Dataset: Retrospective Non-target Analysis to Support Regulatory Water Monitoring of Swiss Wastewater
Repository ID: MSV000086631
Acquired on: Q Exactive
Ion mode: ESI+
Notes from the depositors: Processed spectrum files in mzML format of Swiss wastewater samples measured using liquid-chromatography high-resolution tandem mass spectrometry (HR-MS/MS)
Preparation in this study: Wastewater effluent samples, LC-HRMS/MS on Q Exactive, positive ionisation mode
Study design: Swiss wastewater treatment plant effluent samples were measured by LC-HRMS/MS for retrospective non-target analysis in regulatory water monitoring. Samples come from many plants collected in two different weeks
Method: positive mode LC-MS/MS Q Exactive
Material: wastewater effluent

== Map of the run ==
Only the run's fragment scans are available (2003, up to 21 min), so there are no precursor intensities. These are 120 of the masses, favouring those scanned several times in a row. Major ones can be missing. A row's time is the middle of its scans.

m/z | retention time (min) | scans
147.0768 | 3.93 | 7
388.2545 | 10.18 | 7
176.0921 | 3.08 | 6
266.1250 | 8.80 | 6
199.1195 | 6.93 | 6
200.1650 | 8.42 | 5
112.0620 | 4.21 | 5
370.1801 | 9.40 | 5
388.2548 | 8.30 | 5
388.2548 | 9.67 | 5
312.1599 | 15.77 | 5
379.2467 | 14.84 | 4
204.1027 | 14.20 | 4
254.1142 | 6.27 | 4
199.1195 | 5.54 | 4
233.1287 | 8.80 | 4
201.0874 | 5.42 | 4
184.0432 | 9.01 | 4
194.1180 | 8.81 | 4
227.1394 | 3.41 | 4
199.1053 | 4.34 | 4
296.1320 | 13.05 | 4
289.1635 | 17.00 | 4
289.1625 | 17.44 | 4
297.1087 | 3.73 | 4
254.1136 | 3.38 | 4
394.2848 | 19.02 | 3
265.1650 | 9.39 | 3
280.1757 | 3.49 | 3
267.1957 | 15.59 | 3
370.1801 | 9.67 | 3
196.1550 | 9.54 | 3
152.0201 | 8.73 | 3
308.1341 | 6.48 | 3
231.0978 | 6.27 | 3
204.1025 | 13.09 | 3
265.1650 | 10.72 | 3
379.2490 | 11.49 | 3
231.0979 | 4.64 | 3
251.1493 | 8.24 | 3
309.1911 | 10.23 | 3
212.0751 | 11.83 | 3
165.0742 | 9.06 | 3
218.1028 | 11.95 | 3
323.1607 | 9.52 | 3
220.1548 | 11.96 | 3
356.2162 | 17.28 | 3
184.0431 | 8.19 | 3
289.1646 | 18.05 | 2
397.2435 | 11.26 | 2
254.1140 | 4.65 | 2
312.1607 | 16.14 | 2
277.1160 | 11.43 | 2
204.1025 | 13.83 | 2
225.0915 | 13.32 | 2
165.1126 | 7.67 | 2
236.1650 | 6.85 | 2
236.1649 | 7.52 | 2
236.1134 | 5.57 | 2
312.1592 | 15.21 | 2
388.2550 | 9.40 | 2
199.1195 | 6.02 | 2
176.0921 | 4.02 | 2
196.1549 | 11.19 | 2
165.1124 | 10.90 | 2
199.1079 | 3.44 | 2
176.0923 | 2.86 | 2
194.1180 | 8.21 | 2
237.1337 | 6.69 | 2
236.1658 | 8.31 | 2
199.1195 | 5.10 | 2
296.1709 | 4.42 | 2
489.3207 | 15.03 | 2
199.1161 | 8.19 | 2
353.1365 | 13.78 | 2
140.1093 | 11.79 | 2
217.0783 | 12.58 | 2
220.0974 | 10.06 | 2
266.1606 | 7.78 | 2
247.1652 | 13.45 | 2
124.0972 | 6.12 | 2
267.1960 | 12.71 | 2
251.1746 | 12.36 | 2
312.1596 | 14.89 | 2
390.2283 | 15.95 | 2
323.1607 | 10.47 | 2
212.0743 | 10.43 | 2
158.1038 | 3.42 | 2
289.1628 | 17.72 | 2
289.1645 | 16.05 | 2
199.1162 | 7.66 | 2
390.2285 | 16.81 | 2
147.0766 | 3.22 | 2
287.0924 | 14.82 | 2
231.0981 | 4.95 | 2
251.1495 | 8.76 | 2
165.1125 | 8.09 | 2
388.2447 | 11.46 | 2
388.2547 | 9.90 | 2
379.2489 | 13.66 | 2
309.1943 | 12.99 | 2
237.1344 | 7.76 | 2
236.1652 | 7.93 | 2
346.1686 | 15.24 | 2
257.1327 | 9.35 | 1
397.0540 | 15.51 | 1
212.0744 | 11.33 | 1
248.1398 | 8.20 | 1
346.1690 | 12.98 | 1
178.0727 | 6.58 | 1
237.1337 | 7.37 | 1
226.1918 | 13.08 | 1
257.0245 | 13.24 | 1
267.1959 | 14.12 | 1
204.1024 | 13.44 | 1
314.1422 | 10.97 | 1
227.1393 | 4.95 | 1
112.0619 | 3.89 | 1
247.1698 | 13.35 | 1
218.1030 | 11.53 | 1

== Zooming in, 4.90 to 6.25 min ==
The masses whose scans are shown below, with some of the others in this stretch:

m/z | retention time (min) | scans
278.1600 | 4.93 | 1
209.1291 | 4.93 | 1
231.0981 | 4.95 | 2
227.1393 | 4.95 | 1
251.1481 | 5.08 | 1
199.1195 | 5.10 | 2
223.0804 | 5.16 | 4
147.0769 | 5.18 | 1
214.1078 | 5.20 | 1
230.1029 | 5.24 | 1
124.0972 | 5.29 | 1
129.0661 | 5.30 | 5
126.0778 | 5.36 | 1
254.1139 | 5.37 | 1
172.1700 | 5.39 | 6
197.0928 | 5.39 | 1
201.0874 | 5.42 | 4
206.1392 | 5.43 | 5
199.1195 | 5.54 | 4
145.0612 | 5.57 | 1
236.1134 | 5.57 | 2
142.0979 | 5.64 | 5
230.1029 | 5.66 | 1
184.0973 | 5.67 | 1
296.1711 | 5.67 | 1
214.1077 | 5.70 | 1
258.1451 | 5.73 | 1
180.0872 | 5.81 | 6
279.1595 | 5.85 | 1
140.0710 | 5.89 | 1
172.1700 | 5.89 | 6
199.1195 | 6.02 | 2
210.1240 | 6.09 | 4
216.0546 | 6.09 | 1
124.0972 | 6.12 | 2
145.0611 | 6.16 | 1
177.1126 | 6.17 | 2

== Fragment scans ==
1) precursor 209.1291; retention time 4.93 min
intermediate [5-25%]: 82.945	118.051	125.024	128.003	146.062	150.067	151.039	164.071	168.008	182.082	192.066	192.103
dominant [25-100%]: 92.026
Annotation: Ion formula probably C11H17N2O2+. Estimated probability 0.85.
Peak assignments:
- 192.103 = C11H14NO2+ loss of NH3
- 164.071 = C9H10NO2+ loss of C2H7N
- 92.026 = C6H4O+•

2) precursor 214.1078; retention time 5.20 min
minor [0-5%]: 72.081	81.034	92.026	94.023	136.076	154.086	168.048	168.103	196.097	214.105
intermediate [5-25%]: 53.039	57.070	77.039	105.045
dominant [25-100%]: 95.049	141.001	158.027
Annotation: Ion formula probably C10H16NO4+. The call may need more than this one scan. Some main peaks are unassigned, so the spectrum may be mixed.

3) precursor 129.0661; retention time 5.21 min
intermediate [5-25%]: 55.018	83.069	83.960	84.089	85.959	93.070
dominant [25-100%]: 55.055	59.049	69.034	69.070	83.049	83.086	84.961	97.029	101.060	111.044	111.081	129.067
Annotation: Composition C5H9N2O2+; not identified further.

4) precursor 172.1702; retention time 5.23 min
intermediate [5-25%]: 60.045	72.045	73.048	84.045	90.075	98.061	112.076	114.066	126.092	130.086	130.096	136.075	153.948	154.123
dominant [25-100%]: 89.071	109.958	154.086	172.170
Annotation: Ion formula probably C10H22NO+.

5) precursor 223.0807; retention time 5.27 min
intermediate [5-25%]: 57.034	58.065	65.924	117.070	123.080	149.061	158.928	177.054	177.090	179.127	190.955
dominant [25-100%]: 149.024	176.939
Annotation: Fragments with one fitting formula: 117.070 C9H9+, 58.065 C3H8N+, 57.034 C3H5O+. No formula scored well. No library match.

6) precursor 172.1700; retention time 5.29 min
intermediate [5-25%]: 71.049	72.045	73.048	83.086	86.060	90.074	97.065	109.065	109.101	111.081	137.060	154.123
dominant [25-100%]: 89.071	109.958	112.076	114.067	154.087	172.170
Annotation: Ion formula probably C10H22NO+. This scan alone may not settle the call. Some main peaks are unassigned, so the spectrum may be mixed.

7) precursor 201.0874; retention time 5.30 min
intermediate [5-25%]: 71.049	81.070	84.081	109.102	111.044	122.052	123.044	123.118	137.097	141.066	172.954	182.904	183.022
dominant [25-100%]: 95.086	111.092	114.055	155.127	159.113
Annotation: Composition C8H13N2O4+; not identified further. This scan alone may not settle the call. Estimated probability 0.95.
Peak assignments:
- 141.066 = C6H9N2O2+ loss of C2H4O2
- 123.044 = C7H7O2+ loss of CH6N2O2
- 114.055 = C5H8NO2+ loss of C3H5NO2
- 111.092 = C6H11N2+ loss of C2H2O4
- 111.044 = C6H7O2+ loss of C2H6N2O2
- 95.086 = C7H11+
- 84.081 = C5H10N+
- 81.070 = C6H9+
- 71.049 = C4H7O+

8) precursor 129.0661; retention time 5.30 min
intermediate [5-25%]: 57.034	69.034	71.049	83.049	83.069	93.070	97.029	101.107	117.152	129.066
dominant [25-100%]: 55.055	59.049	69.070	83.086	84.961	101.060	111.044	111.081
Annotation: Composition C5H9N2O2+; not identified further.

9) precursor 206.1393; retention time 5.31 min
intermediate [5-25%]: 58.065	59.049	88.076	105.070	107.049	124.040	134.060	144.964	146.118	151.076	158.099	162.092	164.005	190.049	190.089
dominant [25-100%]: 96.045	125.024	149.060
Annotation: Ion formula probably C9H20NO4+. Some main peaks are unassigned, so the spectrum may be mixed.

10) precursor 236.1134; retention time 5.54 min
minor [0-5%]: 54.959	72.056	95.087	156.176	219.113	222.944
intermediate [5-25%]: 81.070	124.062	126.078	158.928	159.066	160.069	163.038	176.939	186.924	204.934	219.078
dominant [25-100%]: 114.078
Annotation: Fragments with one fitting formula: 159.066 C7H11O4+. No formula scored well. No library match.

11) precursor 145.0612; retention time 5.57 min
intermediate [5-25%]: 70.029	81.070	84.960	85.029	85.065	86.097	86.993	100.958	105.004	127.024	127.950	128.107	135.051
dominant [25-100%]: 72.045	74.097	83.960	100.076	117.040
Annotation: Ion formula probably C5H9N2O3+. This scan alone may not settle the call. Some main peaks are unassigned, so the spectrum may be mixed.

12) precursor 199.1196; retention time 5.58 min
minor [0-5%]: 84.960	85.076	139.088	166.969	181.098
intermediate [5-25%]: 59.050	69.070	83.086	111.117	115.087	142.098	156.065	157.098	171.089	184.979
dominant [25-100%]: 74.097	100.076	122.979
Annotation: Ion C8H15N4O2+, likely [M+H]+ of C8H14N4O2; structure open. Estimated probability 0.85.
Peak assignments:
- 171.089 = C6H11N4O2+ loss of C2H4
- 157.098 = C7H13N2O2+ loss of CH2N2
- 142.098 = C6H12N3O+ loss of C2H3NO
- 115.087 = C5H11N2O+ loss of C3H4N2O
- 100.076 = C5H10NO+ loss of C3H5N3O
- 85.076 = C4H9N2+
- 83.086 = C6H11+
- 74.097 = C4H12N+
- 69.070 = C5H9+
- 59.050 = C3H7O+

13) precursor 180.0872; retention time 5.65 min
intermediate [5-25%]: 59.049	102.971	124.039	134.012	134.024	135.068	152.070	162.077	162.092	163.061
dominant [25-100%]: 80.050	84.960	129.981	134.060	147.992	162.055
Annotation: Fragments with one fitting formula: 162.077 C6H12NO4+, 59.049 C3H7O+. No formula scored well. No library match.

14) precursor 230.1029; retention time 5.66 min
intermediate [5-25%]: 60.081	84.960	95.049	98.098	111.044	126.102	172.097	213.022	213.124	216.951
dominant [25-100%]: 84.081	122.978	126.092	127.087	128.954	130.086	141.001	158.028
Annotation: Ion formula probably C10H16NO5+. Some main peaks are unassigned, so the spectrum may be mixed.

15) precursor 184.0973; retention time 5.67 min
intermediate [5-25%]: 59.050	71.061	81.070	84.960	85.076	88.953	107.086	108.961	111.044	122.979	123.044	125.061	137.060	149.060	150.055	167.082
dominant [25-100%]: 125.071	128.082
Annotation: Ion formula probably C9H14NO3+.

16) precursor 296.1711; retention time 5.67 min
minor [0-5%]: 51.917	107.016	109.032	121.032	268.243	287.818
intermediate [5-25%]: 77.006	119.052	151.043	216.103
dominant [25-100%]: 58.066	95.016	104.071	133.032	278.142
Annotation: Fragments with one fitting formula: 104.071 C4H10NO2+, 58.066 C3H8N+. No formula scored well. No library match.

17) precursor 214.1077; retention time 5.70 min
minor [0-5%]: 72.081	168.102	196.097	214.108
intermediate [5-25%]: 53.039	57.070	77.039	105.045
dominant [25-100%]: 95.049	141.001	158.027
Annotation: Fragments with one fitting formula: 105.045 C6H5N2+, 95.049 C6H7O+, 77.039 C6H5+, 57.070 C4H9+, 53.039 C4H5+. No formula scored well. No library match.

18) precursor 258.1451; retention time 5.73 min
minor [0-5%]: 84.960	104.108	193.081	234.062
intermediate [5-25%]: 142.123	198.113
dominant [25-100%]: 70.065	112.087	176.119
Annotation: Ion formula probably C11H20N3O4+. Estimated probability 0.69.
Peak assignments:
- 198.113 = C10H16NO3+ loss of CH4N2O
- 176.119 = C10H14N3+
- 142.123 = C8H16NO+
- 112.087 = C5H10N3+
- 104.108 = C5H14NO+
- 70.065 = C4H8N+

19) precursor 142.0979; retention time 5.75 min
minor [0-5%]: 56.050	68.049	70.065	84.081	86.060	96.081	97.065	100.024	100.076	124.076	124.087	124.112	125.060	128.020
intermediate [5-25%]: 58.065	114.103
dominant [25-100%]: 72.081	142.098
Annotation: Composition C6H12N3O+; not identified further. Possibly formed in the source. Estimated probability 1.00.
Peak assignments:
- 142.098 = precursor
- 114.103 = C5H12N3+ loss of CO
- 100.076 = C5H10NO+ loss of CH2N2
- 72.081 = C4H10N+ loss of C2H2N2O
- 70.065 = C4H8N+ loss of C2H4N2O
- 58.065 = C3H8N+ loss of C3H4N2O

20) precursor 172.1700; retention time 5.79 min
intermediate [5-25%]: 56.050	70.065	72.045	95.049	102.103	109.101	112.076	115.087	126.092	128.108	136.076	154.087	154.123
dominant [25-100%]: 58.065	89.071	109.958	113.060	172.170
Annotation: Ion formula probably C10H22NO+. Some main peaks are unassigned, so the spectrum may be mixed.

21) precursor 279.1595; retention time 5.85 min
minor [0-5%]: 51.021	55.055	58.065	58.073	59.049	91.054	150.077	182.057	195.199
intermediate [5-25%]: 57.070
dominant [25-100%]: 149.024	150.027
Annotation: Tentatively Dibutyl phthalate, CCCCOC(=O)c1ccccc1C(=O)OCCCC or a related isomer (C16H22O4, [M+H]+). Estimated probability 0.61.
Peak assignments:
- 149.024 = C8H5O3+
- 59.049 = C3H7O+
- 57.070 = C4H9+
Chance of each structure for C16H22O4 [M+H]+:
- Dibutyl phthalate, CCCCOC(=O)c1ccccc1C(=O)OCCCC (0.30)
- Diisobutyl phthalate, CC(C)COC(=O)c1ccccc1C(=O)OCC(C)C (0.09)
- other (0.61)

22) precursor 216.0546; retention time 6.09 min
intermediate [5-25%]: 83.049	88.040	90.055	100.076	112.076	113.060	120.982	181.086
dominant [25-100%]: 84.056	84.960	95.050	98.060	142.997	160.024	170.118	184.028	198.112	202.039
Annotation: Neutral losses: CH4O to 184.028. Fragments with one fitting formula: 113.060 C6H9O2+, 112.076 C6H10NO+, 100.076 C5H10NO+, 98.060 C5H8NO+, 95.050 C6H7O+, 90.055 C3H8NO2+, 88.040 C3H6NO2+, 84.056 C3H6N3+, 83.049 C5H7O+. No formula scored well. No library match.

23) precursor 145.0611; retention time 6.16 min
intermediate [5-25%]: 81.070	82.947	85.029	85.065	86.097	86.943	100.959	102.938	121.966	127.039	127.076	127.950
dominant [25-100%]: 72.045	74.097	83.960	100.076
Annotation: Composition C5H9N2O3+; not identified further. This scan alone may not settle the call. Some main peaks are unassigned, so the spectrum may be mixed.

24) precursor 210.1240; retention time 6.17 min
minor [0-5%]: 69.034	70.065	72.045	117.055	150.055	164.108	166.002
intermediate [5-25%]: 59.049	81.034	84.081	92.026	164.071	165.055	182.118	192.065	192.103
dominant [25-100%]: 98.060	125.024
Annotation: Fragments with one fitting formula: 98.060 C5H8NO+, 84.081 C5H10N+, 81.034 C5H5O+, 59.049 C3H7O+. No formula scored well. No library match.

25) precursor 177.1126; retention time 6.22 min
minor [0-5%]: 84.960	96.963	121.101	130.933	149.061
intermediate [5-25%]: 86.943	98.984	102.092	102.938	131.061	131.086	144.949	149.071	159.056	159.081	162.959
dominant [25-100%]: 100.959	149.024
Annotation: Fragments with one fitting formula: 131.061 C8H7N2+, 102.092 C5H12NO+. No formula scored well. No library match.

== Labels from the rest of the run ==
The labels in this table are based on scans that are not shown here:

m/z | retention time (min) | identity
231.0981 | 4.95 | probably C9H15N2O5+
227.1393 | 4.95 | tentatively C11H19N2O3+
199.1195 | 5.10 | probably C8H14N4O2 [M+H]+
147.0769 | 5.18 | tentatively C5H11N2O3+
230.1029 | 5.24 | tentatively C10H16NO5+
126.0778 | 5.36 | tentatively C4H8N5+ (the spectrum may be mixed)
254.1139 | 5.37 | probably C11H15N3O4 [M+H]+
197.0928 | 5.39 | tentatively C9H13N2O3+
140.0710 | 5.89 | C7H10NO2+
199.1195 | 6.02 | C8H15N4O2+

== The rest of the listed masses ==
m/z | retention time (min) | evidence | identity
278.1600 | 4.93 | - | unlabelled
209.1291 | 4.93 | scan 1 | tentatively C11H17N2O2+
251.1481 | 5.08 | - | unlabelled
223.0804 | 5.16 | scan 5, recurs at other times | unlabelled (perhaps background, or a peak's tail)
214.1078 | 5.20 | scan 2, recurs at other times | tentatively C10H16NO4+ (the spectrum may be mixed) (perhaps background, or a peak's tail)
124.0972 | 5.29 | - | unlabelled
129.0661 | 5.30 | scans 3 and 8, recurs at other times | probably C5H9N2O2+ (perhaps background, or a peak's tail)
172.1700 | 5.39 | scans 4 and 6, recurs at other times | tentatively C10H22NO+ (perhaps background, or a peak's tail)
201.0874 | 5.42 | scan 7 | probably C8H13N2O4+
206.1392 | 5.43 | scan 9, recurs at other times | tentatively C9H20NO4+ (the spectrum may be mixed) (perhaps background, or a peak's tail)
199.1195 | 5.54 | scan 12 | probably C8H14N4O2 [M+H]+
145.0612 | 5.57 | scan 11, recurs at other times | tentatively C5H9N2O3+ (the spectrum may be mixed) (perhaps background, or a peak's tail)
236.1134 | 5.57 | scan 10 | unlabelled
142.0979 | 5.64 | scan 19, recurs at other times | C6H12N3O+ (perhaps background, or a peak's tail)
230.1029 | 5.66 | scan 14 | tentatively C10H16NO5+ (the spectrum may be mixed)
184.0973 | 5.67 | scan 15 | tentatively C9H14NO3+
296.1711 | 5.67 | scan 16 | unlabelled
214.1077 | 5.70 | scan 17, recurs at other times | unlabelled (perhaps background, or a peak's tail)
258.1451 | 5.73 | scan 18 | tentatively C11H20N3O4+
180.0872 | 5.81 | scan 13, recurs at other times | unlabelled (perhaps background, or a peak's tail)
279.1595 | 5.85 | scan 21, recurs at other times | tentatively Dibutyl phthalate or an isomer, C16H22O4 [M+H]+, usually a lab contaminant (perhaps background, or a peak's tail)
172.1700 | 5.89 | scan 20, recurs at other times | tentatively C10H22NO+ (the spectrum may be mixed) (perhaps background, or a peak's tail)
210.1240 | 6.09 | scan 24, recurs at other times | unlabelled (perhaps background, or a peak's tail)
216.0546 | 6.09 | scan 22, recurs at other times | unlabelled (perhaps background, or a peak's tail)
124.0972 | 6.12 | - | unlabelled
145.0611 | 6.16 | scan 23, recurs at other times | probably C5H9N2O3+ (the spectrum may be mixed) (perhaps background, or a peak's tail)
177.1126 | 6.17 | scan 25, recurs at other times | unlabelled (perhaps background, or a peak's tail)